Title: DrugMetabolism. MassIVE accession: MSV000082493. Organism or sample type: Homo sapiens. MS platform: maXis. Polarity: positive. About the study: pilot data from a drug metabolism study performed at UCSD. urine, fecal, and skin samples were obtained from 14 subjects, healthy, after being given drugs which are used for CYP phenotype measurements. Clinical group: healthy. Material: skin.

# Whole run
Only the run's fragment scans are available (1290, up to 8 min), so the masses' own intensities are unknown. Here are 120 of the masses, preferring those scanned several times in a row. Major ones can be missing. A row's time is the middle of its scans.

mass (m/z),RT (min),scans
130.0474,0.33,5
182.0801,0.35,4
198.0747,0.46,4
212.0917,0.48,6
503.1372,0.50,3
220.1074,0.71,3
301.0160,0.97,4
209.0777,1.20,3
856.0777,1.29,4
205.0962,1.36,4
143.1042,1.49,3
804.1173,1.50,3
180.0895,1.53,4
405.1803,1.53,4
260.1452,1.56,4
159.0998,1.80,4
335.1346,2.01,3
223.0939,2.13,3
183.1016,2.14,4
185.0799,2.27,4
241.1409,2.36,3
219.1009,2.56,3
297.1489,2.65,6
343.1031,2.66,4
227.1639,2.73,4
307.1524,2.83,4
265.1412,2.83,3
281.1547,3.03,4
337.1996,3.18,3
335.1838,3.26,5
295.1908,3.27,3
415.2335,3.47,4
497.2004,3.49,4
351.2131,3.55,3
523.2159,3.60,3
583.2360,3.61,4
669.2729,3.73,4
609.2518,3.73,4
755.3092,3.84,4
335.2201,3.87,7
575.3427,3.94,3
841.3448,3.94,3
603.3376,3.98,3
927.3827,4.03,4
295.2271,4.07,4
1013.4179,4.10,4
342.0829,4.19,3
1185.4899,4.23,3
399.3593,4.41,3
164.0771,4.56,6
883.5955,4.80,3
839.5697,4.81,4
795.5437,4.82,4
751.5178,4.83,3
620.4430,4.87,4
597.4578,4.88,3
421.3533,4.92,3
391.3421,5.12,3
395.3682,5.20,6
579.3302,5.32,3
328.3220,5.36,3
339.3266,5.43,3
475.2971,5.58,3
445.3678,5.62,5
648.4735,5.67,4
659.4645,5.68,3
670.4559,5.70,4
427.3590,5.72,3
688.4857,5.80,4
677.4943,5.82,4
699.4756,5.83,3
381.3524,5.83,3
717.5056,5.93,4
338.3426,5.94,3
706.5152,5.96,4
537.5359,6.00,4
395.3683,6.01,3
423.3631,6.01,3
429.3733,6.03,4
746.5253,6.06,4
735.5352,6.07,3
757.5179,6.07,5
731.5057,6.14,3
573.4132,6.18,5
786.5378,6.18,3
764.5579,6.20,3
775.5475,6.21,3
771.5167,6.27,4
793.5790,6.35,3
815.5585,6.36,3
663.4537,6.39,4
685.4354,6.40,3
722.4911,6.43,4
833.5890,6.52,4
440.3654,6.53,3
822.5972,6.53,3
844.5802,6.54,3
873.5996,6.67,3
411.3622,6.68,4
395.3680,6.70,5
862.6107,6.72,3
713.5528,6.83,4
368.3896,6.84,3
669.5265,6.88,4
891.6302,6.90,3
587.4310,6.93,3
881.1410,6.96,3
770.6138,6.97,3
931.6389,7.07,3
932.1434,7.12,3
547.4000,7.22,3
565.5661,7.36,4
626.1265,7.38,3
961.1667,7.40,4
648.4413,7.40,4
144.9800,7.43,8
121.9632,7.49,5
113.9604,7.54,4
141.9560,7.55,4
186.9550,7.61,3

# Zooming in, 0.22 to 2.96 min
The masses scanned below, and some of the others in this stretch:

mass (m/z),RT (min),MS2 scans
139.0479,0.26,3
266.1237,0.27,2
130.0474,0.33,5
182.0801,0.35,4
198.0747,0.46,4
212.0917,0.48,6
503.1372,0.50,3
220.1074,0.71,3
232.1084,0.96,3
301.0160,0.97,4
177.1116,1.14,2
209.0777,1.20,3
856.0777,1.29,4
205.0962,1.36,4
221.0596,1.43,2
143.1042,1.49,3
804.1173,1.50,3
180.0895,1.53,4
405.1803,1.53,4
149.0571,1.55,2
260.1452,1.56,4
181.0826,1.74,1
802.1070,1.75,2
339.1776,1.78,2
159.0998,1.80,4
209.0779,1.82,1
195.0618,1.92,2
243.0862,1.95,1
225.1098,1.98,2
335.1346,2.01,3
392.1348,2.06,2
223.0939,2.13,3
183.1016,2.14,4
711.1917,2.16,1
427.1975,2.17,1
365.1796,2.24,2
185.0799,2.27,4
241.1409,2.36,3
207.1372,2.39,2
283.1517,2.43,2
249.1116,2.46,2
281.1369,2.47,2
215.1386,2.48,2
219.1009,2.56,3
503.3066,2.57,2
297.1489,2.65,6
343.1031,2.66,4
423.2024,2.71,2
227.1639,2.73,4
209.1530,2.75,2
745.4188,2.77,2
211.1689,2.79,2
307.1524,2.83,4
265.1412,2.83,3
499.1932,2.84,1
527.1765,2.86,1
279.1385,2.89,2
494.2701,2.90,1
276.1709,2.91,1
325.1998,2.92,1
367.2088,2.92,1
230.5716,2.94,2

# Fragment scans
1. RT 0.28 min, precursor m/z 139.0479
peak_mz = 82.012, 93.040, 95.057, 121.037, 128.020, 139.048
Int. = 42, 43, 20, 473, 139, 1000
Composition C4H8N2NaO2+; not identified further. A better scan would help confirm this.
Peak assignments: m/z 93.040 C3H6N2Na+ loss of CH2O2; m/z 95.057 C3H8N2Na+ loss of CO2; m/z 121.037 C4H6N2NaO+ loss of H2O; m/z 139.048 C4H8N2NaO2+ precursor

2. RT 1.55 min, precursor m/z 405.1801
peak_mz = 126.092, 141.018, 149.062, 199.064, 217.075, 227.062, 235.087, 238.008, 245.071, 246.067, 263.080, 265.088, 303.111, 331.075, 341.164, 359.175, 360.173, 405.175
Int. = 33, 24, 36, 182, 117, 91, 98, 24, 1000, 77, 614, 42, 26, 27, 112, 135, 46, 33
Ion formula probably C24H25N2O4+. A better scan would help confirm this.
Peak assignments: m/z 217.075 C15H9N2+; m/z 235.087 C15H11N2O+; m/z 245.071 C16H9N2O+; m/z 263.080 C16H11N2O2+; m/z 341.164 C23H21N2O+ loss of CH2O2 + H2O; m/z 359.175 C23H23N2O2+ loss of CH2O2; m/z 405.175 C24H25N2O4+ precursor

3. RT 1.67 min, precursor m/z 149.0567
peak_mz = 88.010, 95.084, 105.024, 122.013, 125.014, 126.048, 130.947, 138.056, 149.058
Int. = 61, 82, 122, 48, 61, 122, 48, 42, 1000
Ion formula probably C7H10NaO2+. A better scan would help confirm this.

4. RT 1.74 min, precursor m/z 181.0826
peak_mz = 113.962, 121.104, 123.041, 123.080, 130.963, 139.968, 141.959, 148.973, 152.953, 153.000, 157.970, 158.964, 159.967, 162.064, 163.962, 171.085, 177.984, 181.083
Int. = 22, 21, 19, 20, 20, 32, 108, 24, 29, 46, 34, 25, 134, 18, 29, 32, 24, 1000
Likely inorganic or metal-containing ion. A better scan would help confirm this.

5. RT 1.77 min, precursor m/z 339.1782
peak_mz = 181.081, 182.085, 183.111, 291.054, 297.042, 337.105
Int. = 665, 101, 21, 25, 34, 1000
Ion formula probably C16H28NaO6+. Some main peaks are unassigned, so the spectrum may be mixed.

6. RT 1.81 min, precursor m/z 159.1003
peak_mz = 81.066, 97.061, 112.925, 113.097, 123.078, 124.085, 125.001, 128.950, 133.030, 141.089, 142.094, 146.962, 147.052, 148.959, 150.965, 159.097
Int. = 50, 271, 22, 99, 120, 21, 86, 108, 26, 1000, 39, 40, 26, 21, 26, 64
Ion C8H15O3+, likely [M+H]+ of C8H14O3; structure open. A better scan would help confirm this.
Peak assignments: m/z 113.097 C7H13O+ loss of CH2O2; m/z 141.089 C8H13O2+ loss of H2O

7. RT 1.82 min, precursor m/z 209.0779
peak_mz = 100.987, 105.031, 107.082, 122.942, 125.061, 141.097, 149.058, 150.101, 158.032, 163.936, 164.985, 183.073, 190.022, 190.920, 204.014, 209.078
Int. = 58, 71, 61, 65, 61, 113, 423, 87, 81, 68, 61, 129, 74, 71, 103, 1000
Ion formula probably C9H14NaO4+. A better scan would help confirm this.

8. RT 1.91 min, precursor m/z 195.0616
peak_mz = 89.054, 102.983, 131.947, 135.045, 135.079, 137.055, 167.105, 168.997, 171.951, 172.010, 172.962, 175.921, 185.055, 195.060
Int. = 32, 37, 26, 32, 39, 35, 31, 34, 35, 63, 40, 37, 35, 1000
Ion formula probably C8H12NaO4+. A better scan would help confirm this.

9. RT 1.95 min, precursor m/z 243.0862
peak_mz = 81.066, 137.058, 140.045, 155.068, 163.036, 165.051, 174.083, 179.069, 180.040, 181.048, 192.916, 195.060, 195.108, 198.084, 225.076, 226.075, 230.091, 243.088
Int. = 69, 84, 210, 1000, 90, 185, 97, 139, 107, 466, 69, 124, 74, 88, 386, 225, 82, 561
Ion C11H15O6+, likely [M+H]+ of C11H14O6; structure open.
Candidates for C11H14O6 [M+H]+, with the chance of each: 2,3-dihydroxy-1-(4-hydroxy-3,5-dimethoxyphenyl)propan-1-one, COc1cc(C(=O)C(O)CO)cc(OC)c1O 0.30; COc1cc(C(=O)C(O)CO)cc(CO)c1O 0.14; 3,3-dihydroxy-1-(4-hydroxy-3,5-dimethoxyphenyl)propan-1-one, COc1cc(C(=O)CC(O)O)cc(OC)c1O 0.09; not listed 0.47
Peak assignments: m/z 137.058 C8H9O2+; m/z 155.068 C8H11O3+ loss of C3H4O3; m/z 179.069 C10H11O3+ loss of CH2O2 + H2O; m/z 181.048 C9H9O4+ loss of C2H6O2; m/z 225.076 C11H13O5+ loss of H2O; m/z 243.088 C11H15O6+ precursor

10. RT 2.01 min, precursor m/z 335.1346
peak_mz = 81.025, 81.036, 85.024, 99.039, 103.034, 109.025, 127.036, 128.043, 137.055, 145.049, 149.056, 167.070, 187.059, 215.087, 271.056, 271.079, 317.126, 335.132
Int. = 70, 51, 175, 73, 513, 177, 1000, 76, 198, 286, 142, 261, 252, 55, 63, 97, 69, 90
Composition C14H23O9+; not identified further. A better scan would help confirm this. Some main peaks are unassigned, so the spectrum may be mixed.

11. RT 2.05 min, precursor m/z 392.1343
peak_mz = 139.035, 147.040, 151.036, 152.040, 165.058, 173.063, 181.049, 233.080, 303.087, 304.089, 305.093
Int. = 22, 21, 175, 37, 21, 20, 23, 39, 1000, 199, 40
Ion C19H22NO8+, likely [M+H]+ of C19H21NO8; structure open.
Candidates for C19H21NO8 [M+H]+, with the chance of each: CC(NCc1c(O)cc(O)c2c1OC(c1ccc(O)c(O)c1)C(O)C2)C(=O)O (in silico) 0.15; not listed 0.85

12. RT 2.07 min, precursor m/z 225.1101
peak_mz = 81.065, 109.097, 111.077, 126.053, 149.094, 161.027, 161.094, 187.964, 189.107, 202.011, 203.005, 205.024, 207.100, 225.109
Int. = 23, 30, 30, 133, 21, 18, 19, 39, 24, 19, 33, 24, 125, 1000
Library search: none. No formula scored well. Mass differences fit H2O to 207.100, CH2O2 + H2O to 161.094.

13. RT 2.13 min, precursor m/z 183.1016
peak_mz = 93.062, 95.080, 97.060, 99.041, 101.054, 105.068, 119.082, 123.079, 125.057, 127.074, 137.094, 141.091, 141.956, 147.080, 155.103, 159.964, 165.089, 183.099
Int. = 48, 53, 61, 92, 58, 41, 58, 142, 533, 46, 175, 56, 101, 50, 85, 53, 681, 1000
Composition C10H15O3+; not identified further. A better scan would help confirm this.

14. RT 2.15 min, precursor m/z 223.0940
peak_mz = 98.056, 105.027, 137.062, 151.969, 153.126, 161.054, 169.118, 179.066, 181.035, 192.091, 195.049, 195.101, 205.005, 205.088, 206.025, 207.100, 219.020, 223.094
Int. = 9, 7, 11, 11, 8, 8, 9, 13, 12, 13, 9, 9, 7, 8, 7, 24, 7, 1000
Ion formula probably C10H16NaO4+. A better scan would help confirm this.

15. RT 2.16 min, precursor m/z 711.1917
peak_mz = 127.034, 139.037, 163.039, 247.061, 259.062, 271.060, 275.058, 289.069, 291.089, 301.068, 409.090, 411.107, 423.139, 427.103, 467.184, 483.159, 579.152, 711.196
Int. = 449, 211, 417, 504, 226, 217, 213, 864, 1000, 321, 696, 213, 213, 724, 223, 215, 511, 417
Ion C35H35O16+, likely [M+H]+ of C35H34O16; structure open. A better scan would help confirm this.
Candidates for C35H34O16 [M+H]+, with the chance of each: Oc1cc(O)c2c(c1)OC(c1ccc(O)c(O)c1)C(OC1OCC(O)C(O)C1O)C2c1c(O)cc(O)c2c1OC(c1ccc(O)c(O)c1)C(O)C2 (in silico) 0.07; Oc1cc(O)c2c(c1)OC(c1ccc(O)c(O)c1)C(O)C2c1c(OC2OCC(O)C(O)C2O)cc(O)c2c1OC(c1ccc(O)c(O)c1)C(O)C2 0.06; not listed 0.87
Peak assignments: m/z 139.037 C7H7O3+; m/z 163.039 C9H7O3+; m/z 247.061 C13H11O5+; m/z 271.060 C15H11O5+; m/z 275.058 C7H15O11+; m/z 289.069 C15H13O6+; m/z 291.089 C8H19O11+; m/z 301.068 C16H13O6+; m/z 409.090 C22H17O8+; m/z 423.139 C24H23O7+; m/z 579.152 C30H27O12+; m/z 711.196 C35H35O16+ precursor

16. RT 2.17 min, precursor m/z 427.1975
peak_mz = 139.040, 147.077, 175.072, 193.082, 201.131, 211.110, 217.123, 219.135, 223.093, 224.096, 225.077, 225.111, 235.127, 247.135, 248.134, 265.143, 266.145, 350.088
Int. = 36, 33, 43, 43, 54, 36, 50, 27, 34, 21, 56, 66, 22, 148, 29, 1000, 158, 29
Ion formula probably C21H31O9+. A better scan would help confirm this.
Peak assignments: m/z 217.123 C14H17O2+; m/z 225.077 C11H13O5+; m/z 225.111 C12H17O4+; m/z 265.143 C15H21O4+

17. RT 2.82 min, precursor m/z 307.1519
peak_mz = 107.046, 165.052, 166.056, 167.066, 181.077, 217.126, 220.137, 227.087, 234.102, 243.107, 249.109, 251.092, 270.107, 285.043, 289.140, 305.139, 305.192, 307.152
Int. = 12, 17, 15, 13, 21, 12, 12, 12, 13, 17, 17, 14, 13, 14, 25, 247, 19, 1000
Ion formula probably C15H24NaO5+. A better scan would help confirm this.

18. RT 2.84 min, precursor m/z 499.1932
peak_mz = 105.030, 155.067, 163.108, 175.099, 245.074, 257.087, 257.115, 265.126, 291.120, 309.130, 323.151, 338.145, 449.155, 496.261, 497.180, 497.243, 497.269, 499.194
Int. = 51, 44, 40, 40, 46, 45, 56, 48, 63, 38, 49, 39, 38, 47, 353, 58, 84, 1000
Ion formula probably C25H32NaO9+. This ion alone may not settle the call.

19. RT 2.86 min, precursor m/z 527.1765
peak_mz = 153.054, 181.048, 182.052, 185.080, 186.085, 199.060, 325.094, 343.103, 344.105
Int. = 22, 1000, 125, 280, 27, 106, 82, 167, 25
[M+H]+ of C24H30O13; a weak lead is COc1cc(C(=O)OCC2OC(Oc3cc(OC)c(OC)c(OC)c3)C(O)C(O)C2O)cc(OC)c1O or something close to it. Class: Tannins.
Candidates for C24H30O13 [M+H]+, with the chance of each: COc1cc(C(=O)OCC2OC(Oc3cc(OC)c(OC)c(OC)c3)C(O)C(O)C2O)cc(OC)c1O 0.12; COc1cc(OC)c(OC2OC(COC(=O)c3cc(OC)c(O)c(OC)c3)C(O)C(O)C2O)c(OC)c1 (in silico) 0.04; not listed 0.84
Peak assignments: m/z 181.048 C9H9O4+; m/z 185.080 C9H13O4+; m/z 199.060 C9H11O5+; m/z 325.094 C15H17O8+; m/z 343.103 C15H19O9+

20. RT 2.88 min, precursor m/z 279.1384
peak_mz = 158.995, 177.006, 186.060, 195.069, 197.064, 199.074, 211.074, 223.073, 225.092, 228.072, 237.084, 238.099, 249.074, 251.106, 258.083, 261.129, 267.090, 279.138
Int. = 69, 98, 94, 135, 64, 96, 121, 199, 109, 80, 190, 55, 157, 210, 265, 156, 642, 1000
Ion C19H19O2+, likely [M+H]+ of C19H18O2; structure open.

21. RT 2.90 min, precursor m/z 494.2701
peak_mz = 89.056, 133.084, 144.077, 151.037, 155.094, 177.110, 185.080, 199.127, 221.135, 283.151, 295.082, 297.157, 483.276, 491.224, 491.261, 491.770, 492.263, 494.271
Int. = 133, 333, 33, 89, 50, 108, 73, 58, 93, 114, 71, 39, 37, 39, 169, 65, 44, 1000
Ion formula probably C26H40NO8+. This ion alone may not settle the call.
Peak assignments: m/z 133.084 C6H13O3+; m/z 151.037 C8H7O3+; m/z 177.110 C8H17O4+; m/z 185.080 C9H13O4+; m/z 221.135 C10H21O5+; m/z 283.151 C15H23O5+; m/z 295.082 C14H15O7+; m/z 494.271 C26H40NO8+ precursor

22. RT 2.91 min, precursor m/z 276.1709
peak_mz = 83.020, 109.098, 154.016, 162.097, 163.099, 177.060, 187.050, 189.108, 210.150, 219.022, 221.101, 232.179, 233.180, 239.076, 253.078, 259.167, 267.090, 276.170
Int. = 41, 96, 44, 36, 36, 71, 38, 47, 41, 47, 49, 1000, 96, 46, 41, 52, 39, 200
Composition C15H22N3O2+; not identified further. A better scan would help confirm this.
Candidates for C15H21N3O2 [M+H]+, with the chance of each: CCCCCc1cccn1C(Cc1cnc[nH]1)C(=O)O (in silico) 0.10; not listed 0.90
Peak assignments: m/z 232.179 C14H22N3+ loss of CO2; m/z 276.170 C15H22N3O2+ precursor

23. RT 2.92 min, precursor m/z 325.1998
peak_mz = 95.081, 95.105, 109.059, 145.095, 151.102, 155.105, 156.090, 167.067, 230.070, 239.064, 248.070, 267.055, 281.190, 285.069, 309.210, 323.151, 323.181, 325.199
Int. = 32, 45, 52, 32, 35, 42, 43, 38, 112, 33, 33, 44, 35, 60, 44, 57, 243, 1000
Ion formula probably C16H30NaO5+. A better scan would help confirm this.

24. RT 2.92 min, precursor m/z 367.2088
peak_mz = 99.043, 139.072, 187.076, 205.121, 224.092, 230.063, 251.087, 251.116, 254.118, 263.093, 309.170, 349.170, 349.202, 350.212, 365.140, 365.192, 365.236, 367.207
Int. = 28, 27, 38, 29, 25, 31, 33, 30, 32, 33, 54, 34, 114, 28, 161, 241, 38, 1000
Ion formula probably C20H31O6+. A better scan would help confirm this.

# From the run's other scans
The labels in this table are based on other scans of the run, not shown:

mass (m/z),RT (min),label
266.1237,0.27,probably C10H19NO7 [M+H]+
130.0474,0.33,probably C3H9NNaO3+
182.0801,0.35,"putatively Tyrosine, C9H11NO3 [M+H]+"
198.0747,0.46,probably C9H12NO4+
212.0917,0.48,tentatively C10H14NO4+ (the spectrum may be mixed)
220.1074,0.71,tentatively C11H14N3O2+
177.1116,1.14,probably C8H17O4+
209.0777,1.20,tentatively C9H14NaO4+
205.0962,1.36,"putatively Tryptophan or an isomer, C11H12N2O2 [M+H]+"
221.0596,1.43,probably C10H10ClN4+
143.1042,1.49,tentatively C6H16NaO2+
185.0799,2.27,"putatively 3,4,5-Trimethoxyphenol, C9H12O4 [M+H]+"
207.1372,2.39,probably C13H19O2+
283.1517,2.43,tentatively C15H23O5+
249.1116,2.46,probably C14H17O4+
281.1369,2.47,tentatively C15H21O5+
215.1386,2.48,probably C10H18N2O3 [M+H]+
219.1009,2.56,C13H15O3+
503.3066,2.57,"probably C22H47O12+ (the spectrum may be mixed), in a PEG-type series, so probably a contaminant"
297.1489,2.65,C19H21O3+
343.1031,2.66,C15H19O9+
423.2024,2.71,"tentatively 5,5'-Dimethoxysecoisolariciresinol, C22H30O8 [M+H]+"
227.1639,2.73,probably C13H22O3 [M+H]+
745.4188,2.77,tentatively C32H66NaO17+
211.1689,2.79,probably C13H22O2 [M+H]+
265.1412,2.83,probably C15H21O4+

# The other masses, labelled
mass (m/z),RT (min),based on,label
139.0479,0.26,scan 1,probably C4H8N2NaO2+
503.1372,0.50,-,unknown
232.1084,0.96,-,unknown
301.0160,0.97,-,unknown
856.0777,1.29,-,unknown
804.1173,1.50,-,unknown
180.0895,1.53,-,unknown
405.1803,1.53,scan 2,tentatively C24H25N2O4+
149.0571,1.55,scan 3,tentatively C7H10NaO2+
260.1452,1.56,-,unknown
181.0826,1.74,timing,probably [M+Na]+ of the molecule that gives 159.0998 (C8H14O3)
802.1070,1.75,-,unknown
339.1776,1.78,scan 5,tentatively C16H28NaO6+ (the spectrum may be mixed)
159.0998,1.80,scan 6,probably C8H14O3 [M+H]+
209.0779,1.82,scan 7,tentatively C9H14NaO4+
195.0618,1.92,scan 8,tentatively C8H12NaO4+
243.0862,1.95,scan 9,probably C11H14O6 [M+H]+
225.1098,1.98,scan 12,unknown
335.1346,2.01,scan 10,probably C14H23O9+ (the spectrum may be mixed)
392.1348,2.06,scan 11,probably C19H21NO8 [M+H]+
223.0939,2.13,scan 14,tentatively C10H16NaO4+
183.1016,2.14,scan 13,probably C10H15O3+
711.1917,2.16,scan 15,probably C35H34O16 [M+H]+
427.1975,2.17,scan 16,tentatively C21H31O9+
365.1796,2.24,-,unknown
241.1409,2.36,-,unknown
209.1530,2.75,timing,probably [M+H-H2O]+ of the molecule that gives 227.1639 (C13H22O3)
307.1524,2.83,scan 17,tentatively C15H24NaO5+
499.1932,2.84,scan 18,tentatively C25H32NaO9+
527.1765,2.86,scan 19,"tentatively COc1cc(C(=O)OCC2OC(Oc3cc(OC)c(OC)c(OC)c3)C(O)C(O)C2O)cc(OC)c1O or an isomer, C24H30O13 [M+H]+"
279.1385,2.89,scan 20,probably C19H18O2 [M+H]+
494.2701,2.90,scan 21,tentatively C26H40NO8+
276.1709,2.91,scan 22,probably C15H22N3O2+
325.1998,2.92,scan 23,tentatively C16H30NaO5+
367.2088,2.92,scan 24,tentatively C20H31O6+
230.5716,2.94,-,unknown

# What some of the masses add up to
- At 1.80 min, 2 masses probably come from one molecule, C8H14O3: 159.0998 [M+H]+ and 181.0826 [M+Na]+.
- At 2.73 min, 2 masses probably come from one molecule, C13H22O3: 227.1639 [M+H]+ and 209.1530 [M+H-H2O]+.